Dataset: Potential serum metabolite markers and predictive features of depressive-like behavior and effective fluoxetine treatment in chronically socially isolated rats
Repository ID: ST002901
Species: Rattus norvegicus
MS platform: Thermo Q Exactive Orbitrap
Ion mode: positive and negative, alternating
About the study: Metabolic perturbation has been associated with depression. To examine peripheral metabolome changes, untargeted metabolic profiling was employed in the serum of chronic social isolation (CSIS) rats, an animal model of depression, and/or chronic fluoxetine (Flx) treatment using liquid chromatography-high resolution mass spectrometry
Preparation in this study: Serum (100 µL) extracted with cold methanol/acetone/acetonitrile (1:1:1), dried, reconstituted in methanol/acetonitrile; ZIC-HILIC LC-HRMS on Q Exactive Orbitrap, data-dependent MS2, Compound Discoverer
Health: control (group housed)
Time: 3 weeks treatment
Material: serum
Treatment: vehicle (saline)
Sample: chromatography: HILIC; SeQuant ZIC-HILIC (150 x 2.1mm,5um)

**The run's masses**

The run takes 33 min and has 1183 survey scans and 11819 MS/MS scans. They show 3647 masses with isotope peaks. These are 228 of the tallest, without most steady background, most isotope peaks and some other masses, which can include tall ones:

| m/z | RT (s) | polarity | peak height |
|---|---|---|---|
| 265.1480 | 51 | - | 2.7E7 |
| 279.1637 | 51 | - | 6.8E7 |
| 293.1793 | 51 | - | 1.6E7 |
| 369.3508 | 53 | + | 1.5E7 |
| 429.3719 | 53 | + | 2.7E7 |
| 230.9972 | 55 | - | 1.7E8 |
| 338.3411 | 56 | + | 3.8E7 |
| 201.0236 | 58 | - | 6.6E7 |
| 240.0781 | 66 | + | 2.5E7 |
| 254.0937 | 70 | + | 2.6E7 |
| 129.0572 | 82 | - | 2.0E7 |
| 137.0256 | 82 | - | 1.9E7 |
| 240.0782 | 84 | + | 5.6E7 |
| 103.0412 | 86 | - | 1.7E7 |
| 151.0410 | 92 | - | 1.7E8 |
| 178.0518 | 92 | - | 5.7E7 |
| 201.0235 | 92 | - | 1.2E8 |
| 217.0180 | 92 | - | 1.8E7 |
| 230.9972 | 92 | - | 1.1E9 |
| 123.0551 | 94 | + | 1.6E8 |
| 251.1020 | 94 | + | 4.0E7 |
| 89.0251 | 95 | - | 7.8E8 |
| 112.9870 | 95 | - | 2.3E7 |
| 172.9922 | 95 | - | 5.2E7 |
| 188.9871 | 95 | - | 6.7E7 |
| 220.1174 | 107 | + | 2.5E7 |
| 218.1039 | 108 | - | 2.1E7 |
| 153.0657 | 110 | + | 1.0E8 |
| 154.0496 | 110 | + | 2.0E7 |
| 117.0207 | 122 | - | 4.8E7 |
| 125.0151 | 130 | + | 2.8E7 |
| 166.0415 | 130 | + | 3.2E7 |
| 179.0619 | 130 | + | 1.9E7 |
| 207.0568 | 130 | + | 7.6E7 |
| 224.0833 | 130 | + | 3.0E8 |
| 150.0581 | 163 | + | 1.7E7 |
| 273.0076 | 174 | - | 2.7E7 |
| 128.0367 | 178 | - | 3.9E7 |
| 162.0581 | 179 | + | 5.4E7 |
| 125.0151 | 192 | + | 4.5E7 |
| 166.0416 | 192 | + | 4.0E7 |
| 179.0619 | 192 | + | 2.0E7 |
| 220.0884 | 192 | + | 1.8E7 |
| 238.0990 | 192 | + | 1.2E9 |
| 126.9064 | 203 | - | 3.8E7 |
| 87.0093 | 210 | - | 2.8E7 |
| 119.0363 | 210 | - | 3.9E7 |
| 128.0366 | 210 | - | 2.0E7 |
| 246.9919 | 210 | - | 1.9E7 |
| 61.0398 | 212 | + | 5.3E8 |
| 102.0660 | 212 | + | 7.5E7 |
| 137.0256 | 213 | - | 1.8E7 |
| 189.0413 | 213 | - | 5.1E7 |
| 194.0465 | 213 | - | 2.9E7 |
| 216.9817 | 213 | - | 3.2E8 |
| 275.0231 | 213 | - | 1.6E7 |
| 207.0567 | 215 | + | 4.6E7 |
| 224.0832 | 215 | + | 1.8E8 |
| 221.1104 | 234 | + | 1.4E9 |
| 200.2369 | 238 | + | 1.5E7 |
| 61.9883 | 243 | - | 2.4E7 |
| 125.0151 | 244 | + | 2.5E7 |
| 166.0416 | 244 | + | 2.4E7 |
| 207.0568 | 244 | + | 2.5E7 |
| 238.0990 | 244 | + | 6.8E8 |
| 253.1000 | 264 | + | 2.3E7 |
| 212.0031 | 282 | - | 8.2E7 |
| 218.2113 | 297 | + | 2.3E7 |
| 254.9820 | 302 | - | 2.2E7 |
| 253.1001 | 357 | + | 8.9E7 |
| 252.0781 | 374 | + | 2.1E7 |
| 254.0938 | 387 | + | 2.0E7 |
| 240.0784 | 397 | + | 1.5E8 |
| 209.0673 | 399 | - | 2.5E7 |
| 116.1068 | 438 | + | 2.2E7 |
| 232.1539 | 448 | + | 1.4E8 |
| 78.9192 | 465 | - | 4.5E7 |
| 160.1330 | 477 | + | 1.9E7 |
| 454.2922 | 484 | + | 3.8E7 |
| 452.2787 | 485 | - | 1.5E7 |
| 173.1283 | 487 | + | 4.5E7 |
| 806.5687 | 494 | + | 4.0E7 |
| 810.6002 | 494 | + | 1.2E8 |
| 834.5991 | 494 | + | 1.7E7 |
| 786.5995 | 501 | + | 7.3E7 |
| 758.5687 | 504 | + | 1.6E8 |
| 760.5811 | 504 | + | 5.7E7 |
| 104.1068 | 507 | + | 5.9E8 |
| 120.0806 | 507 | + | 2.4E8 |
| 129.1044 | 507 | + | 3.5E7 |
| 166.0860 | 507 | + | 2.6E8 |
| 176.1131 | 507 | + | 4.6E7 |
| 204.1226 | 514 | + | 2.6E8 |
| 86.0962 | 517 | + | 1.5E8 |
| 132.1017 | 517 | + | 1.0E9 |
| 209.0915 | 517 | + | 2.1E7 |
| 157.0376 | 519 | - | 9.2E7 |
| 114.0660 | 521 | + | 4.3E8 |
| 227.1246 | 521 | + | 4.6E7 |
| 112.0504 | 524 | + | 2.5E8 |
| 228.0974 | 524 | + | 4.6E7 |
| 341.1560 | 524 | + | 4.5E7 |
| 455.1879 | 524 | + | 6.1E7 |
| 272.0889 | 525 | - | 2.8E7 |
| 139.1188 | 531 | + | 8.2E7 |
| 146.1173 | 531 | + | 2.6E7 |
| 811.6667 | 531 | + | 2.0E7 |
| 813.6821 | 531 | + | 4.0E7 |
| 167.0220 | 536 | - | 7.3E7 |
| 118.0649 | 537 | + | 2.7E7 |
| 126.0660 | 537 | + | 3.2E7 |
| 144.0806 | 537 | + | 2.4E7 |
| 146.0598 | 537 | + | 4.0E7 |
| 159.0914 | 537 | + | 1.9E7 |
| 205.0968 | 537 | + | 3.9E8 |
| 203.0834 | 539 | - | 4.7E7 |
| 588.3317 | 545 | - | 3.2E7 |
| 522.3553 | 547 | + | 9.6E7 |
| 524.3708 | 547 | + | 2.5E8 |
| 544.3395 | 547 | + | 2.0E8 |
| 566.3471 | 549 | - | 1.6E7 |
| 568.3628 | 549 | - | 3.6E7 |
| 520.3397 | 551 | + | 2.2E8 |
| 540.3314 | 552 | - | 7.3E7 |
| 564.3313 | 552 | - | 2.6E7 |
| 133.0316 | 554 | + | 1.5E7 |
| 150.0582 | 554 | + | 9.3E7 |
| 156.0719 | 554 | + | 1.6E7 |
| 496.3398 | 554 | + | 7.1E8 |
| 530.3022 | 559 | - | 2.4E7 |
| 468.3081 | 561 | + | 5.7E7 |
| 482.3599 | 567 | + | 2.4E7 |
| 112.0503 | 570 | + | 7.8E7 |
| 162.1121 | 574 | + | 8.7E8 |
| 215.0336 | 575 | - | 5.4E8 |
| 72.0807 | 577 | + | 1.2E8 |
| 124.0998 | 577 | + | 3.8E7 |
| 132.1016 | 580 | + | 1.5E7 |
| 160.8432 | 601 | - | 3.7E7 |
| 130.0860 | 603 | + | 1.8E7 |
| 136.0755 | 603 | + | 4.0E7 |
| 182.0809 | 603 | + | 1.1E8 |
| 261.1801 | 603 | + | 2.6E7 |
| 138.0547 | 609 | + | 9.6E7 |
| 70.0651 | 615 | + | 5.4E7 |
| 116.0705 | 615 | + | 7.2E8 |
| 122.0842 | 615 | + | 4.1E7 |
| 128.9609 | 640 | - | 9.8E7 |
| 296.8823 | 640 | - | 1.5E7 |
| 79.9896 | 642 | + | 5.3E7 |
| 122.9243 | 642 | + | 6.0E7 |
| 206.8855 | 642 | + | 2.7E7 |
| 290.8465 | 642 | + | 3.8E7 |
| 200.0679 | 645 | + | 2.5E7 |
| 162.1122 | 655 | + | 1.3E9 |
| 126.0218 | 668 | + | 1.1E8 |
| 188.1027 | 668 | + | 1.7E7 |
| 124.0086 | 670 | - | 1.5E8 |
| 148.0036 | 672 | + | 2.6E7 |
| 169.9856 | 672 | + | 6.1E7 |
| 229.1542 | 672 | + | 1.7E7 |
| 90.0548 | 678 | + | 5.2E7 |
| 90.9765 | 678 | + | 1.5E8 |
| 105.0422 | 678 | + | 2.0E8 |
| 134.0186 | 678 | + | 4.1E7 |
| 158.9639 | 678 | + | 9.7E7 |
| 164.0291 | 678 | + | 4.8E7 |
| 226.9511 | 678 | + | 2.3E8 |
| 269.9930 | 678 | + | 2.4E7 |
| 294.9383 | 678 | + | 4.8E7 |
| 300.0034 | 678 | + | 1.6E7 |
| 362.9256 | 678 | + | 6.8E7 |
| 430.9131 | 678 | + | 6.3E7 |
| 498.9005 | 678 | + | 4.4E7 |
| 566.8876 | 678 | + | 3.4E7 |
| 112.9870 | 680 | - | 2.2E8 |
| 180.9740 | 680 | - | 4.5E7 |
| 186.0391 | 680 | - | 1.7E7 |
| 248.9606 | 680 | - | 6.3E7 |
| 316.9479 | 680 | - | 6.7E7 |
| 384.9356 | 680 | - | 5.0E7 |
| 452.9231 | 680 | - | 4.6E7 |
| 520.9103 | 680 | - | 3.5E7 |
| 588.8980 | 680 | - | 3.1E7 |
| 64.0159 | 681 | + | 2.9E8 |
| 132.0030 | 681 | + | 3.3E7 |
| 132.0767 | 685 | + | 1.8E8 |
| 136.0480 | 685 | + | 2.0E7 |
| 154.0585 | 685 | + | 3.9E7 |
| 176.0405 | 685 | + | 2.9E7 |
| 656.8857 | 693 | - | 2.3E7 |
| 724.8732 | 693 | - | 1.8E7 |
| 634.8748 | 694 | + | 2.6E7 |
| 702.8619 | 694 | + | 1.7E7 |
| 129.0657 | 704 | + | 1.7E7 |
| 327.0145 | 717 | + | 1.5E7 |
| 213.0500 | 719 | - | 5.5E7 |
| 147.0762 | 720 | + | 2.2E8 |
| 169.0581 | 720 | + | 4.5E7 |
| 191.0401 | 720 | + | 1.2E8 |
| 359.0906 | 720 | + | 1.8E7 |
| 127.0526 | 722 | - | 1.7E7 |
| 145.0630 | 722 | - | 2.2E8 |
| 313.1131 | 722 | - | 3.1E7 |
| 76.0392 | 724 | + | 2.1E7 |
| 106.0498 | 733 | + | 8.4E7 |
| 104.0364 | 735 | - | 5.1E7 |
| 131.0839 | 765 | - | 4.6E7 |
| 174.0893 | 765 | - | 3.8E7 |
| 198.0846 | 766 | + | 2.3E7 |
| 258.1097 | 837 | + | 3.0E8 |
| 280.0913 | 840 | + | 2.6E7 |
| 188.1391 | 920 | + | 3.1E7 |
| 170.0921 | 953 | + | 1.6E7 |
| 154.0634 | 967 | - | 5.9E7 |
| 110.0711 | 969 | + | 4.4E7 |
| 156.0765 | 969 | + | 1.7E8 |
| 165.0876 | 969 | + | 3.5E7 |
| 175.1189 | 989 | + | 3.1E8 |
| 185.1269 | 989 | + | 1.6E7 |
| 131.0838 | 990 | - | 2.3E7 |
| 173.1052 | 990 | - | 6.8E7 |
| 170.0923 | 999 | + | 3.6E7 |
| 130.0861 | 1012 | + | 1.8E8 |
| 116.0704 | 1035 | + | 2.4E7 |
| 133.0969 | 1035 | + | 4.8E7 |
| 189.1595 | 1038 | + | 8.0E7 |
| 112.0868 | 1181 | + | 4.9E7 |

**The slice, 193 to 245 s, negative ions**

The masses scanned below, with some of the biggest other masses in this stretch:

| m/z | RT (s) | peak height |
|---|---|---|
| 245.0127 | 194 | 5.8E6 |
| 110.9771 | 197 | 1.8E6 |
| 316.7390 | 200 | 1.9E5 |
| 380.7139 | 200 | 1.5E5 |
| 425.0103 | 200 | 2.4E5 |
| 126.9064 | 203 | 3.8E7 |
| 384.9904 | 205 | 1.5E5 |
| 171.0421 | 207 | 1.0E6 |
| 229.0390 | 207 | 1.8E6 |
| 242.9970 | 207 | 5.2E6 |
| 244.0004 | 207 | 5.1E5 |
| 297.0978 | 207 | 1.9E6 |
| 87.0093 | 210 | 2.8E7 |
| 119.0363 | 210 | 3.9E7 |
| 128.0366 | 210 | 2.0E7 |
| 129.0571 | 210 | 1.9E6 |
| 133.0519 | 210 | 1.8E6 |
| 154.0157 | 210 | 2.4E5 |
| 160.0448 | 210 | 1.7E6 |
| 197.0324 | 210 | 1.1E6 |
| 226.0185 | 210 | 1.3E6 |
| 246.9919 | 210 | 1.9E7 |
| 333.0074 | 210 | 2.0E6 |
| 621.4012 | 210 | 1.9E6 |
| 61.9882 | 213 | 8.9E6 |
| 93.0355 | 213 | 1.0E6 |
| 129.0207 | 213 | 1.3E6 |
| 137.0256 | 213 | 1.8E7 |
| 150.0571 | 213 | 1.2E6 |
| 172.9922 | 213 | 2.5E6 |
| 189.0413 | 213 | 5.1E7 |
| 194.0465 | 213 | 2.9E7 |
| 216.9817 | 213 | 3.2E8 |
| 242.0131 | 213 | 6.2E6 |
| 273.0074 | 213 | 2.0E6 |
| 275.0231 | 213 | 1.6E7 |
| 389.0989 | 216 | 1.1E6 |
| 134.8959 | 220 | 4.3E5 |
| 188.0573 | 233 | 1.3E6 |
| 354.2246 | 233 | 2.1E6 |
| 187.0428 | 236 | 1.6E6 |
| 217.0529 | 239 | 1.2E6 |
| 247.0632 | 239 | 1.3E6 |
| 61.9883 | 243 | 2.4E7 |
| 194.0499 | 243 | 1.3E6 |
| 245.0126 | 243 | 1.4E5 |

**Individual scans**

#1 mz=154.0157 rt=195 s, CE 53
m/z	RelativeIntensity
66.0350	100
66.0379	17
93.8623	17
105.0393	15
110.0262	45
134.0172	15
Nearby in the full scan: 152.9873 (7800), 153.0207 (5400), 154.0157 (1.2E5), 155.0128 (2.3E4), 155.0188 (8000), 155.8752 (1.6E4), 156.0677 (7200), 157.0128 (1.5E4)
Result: Precursor loses CO2 to 110.0262. No formula scored well. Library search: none.

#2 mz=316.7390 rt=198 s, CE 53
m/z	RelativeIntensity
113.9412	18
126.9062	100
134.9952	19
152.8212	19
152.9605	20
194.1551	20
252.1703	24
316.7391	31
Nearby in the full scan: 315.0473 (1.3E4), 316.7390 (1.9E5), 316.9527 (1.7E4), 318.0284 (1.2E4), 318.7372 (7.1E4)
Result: Likely inorganic or metal-containing ion. Confidence 0.65.

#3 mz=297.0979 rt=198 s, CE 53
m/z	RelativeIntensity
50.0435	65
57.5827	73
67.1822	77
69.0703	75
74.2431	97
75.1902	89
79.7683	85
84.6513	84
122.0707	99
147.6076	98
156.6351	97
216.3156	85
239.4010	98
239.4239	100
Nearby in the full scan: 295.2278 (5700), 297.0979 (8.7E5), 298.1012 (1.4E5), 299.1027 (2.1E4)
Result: Ion formula C14H17O7-; adduct and structure open. This scan alone may not settle the call. Much of the strong signal is not assigned to this ion.

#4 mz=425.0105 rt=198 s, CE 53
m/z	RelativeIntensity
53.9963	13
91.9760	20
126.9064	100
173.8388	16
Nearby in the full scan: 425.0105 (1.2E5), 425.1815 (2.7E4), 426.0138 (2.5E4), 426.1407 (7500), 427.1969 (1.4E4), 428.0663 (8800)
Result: Likely inorganic or metal-containing ion. Confidence 0.65.

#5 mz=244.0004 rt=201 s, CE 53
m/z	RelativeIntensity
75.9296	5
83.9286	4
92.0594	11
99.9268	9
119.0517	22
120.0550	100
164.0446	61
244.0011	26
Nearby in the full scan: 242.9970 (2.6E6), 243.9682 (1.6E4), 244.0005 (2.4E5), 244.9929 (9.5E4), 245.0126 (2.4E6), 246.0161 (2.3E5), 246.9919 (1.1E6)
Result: Best ion formula, uncertain: C9H7O6S-. What was isolated is the M+1 isotope of that ion.

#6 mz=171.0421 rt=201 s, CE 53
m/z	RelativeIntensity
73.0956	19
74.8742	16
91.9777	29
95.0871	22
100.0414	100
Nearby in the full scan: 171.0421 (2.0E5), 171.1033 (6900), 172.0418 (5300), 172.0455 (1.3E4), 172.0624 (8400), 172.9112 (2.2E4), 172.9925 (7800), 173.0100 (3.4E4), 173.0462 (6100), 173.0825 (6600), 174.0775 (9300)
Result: No formula scored well. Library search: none.

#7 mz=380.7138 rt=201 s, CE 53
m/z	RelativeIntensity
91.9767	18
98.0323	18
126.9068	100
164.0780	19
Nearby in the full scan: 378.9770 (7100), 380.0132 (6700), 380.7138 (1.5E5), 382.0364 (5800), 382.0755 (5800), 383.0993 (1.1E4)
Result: Likely inorganic or metal-containing ion. Confidence 0.65.

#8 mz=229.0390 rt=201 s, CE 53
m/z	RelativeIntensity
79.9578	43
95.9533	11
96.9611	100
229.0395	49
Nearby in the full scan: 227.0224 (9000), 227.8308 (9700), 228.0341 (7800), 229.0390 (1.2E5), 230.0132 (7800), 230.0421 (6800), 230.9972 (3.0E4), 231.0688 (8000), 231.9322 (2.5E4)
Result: Likely calcium adduct ion: CaC8H13O5-. Confidence 0.87.

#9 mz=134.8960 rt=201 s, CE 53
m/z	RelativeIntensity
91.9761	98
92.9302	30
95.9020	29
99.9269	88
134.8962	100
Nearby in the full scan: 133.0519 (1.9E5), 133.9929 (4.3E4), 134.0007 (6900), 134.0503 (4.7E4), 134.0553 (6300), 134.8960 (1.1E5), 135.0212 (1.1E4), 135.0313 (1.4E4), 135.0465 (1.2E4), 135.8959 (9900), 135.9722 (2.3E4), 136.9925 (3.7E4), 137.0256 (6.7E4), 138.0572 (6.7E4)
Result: Likely inorganic or metal-containing ion. Confidence 0.65.

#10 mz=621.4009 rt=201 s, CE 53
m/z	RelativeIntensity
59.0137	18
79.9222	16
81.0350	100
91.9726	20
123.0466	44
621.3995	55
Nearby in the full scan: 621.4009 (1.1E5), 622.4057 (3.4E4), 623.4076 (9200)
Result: No formula scored well. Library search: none.

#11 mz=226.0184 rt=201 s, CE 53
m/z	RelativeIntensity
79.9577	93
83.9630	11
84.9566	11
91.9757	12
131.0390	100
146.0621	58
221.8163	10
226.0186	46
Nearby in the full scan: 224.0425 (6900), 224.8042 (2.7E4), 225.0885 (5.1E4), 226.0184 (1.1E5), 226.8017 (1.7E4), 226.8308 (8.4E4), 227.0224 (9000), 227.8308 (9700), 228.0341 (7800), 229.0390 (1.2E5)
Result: Likely calcium adduct ion: CaC11H8NO2-. Confidence 0.77.

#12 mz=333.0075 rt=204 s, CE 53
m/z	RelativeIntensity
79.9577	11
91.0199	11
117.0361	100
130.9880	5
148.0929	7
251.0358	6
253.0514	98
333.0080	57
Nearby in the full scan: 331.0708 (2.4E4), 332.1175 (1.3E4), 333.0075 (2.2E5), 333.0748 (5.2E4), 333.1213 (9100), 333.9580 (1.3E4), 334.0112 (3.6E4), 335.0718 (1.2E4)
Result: C15H9O7S-; most likely C15H10O7S as [M-H]-. No structure assigned. Confidence 0.99.
Possible structures for C15H10O7S [M-H]- (probability): Daidzein 4'-sulfate, O=c1c(-c2ccc(OS(=O)(=O)O)cc2)coc2cc(O)ccc12: 0.07 | O=c1cc(-c2cccc(OS(=O)(=O)O)c2)oc2cc(O)ccc12: 0.06 | O=c1cc(-c2ccc(O)cc2)oc2ccc(OS(=O)(=O)O)cc12 (in silico): 0.03 | O=c1cc(-c2ccc(O)cc2)oc2cc(OS(=O)(=O)O)ccc12 (in silico): 0.03 | other: 0.81
Fragment ions: 253.0514 = C15H9O4- (loss of SO3) | 333.0080 = C15H9O7S- precursor

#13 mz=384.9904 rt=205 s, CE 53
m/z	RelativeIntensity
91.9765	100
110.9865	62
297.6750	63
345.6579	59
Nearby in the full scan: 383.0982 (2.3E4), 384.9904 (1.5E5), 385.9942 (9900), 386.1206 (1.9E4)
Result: Likely inorganic or metal-containing ion. Confidence 0.65.

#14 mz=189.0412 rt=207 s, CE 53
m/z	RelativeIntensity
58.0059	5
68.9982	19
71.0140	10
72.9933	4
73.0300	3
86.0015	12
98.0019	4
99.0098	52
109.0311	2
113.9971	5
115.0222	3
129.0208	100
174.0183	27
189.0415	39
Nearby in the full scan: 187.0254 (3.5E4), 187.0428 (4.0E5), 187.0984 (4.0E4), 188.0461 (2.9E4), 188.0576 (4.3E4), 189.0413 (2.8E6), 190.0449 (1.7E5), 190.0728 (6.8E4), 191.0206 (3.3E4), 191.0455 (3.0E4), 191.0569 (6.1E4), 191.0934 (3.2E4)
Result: Ion formula C7H9O6-; adduct and structure open. Confidence 0.91.
Fragment ions: 68.9982 = C3HO2- (loss of C4H8O4) | 71.0140 = C3H3O2- (loss of C4H6O4) | 72.9933 = C2HO3- (loss of C5H8O3) | 99.0098 = C4H3O3- (loss of C3H6O3) | 174.0183 = C6H6O6-• | 189.0415 = C7H9O6- precursor

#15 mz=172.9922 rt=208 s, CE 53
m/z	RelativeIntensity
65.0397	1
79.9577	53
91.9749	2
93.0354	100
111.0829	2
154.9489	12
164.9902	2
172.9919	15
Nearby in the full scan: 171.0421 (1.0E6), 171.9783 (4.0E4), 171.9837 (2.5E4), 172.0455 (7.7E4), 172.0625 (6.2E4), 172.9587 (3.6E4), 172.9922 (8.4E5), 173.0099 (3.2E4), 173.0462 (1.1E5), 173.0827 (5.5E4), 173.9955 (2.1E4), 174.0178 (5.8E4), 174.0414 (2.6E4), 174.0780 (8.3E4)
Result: C6H5O4S-; most likely C6H6O4S as [M-H]-. No structure assigned. Confidence 0.85.
Possible structures for C6H6O4S [M-H]- (probability): O-phenolsulfonic acid, O=S(=O)(O)c1ccccc1O: 0.20 | Phenylsulfate, O=S(=O)(O)Oc1ccccc1: 0.18 | Phenolsulfonic acid, O=S(=O)(O)c1ccc(O)cc1: 0.09 | m-Phenolsulfonic acid, O=S(=O)(O)c1cccc(O)c1: 0.09 | 4-oxocyclohexa-1,5-diene-1-sulfonic acid, O=C1C=CC(S(=O)(=O)O)=CC1: 0.08 | other: 0.36
Fragment ions: 93.0354 = C6H5O- (loss of SO3) | 172.9919 = C6H5O4S- precursor

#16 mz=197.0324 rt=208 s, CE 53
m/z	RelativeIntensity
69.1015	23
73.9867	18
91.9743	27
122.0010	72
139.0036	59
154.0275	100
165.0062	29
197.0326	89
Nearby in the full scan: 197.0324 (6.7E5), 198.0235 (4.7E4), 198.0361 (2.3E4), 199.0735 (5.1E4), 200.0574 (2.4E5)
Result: Precursor loses CH4O to 165.0062, HNCO to 154.0275, C2H5NO2 to 122.0010. No formula scored well. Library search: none.

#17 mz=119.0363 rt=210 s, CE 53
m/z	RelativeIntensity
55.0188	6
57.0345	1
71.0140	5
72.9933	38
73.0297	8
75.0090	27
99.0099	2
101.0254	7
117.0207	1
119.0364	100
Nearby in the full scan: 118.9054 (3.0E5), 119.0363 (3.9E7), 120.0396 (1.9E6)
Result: Precursor loses H2O to 101.0254. No formula scored well. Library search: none.

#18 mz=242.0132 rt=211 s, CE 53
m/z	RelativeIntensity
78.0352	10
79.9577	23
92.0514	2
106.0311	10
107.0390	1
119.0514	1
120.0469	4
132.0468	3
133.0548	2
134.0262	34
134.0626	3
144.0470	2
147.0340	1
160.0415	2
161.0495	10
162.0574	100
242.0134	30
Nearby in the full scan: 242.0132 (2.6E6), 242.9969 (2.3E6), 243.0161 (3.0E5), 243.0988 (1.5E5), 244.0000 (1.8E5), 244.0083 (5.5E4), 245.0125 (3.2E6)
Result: C9H8NO5S-; most likely C9H9NO5S as [M-H]-. No structure assigned. Confidence 0.82.
Possible structures for C9H9NO5S [M-H]- (probability): C=CC(=O)Nc1ccc(OS(=O)(=O)O)cc1 (in silico): 0.15 | O=C1CCc2cc(OS(=O)(=O)O)ccc2N1 (in silico): 0.05 | other: 0.80
Fragment ions: 78.0352 = C5H4N- (loss of C4H4O5S) | 106.0311 = C6H4NO- (loss of C3H4O4S) | 134.0262 = C7H4NO2- (loss of C2H4O3S) | 161.0495 = C9H7NO2-• | 162.0574 = C9H8NO2- (loss of SO3) | 242.0134 = C9H8NO5S- precursor

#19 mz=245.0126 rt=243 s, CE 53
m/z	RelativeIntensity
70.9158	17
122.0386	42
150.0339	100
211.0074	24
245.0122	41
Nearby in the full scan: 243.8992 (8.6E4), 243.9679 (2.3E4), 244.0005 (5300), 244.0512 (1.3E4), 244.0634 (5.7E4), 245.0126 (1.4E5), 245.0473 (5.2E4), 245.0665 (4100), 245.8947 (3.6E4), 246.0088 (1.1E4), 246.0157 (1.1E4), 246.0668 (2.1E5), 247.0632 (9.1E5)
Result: Ion formula C9H9O6S-; adduct and structure open. This scan alone may not settle the call. Much of the strong signal is not assigned to this ion.

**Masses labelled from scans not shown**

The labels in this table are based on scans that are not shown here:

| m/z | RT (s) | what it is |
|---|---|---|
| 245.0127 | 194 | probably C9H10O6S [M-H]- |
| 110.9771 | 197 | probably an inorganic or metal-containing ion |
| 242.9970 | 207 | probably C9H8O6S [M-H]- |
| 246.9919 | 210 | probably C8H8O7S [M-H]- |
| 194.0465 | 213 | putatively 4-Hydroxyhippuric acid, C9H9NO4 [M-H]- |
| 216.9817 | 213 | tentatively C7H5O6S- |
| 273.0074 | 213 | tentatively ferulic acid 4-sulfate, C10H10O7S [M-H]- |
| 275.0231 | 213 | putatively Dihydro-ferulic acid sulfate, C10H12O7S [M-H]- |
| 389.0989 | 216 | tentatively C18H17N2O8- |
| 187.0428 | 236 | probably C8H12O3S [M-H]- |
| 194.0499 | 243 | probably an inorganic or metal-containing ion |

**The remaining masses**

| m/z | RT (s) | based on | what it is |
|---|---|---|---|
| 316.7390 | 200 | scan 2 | probably an inorganic or metal-containing ion |
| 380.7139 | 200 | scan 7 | probably an inorganic or metal-containing ion |
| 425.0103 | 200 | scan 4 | probably an inorganic or metal-containing ion |
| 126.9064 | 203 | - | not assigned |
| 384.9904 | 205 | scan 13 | probably an inorganic or metal-containing ion |
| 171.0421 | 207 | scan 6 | not assigned |
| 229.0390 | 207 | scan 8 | probably a calcium adduct ion |
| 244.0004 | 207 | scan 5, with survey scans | probably an isotope peak of 242.9970 |
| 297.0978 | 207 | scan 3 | probably C14H17O7- (the spectrum may be mixed) |
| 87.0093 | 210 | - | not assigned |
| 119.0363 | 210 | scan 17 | not assigned |
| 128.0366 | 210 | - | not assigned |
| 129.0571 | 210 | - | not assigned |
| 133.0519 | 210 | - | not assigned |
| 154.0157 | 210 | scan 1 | not assigned |
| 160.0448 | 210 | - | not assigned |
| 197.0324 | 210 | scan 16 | not assigned |
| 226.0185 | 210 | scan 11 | probably a calcium adduct ion |
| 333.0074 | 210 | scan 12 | probably C15H10O7S [M-H]- |
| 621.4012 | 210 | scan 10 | not assigned |
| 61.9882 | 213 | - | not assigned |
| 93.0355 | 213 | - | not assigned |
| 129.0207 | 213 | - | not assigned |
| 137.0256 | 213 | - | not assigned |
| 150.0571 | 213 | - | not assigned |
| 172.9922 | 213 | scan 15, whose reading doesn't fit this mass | not assigned |
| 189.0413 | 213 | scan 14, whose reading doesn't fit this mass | not assigned |
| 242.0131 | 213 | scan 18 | probably C9H9NO5S [M-H]- |
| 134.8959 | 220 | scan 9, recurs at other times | probably an inorganic or metal-containing ion (perhaps background, or a peak's tail) |
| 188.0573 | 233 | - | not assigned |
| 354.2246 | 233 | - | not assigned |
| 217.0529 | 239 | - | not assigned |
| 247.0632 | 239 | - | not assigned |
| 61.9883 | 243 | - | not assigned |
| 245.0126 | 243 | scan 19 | probably C9H9O6S- (the spectrum may be mixed) |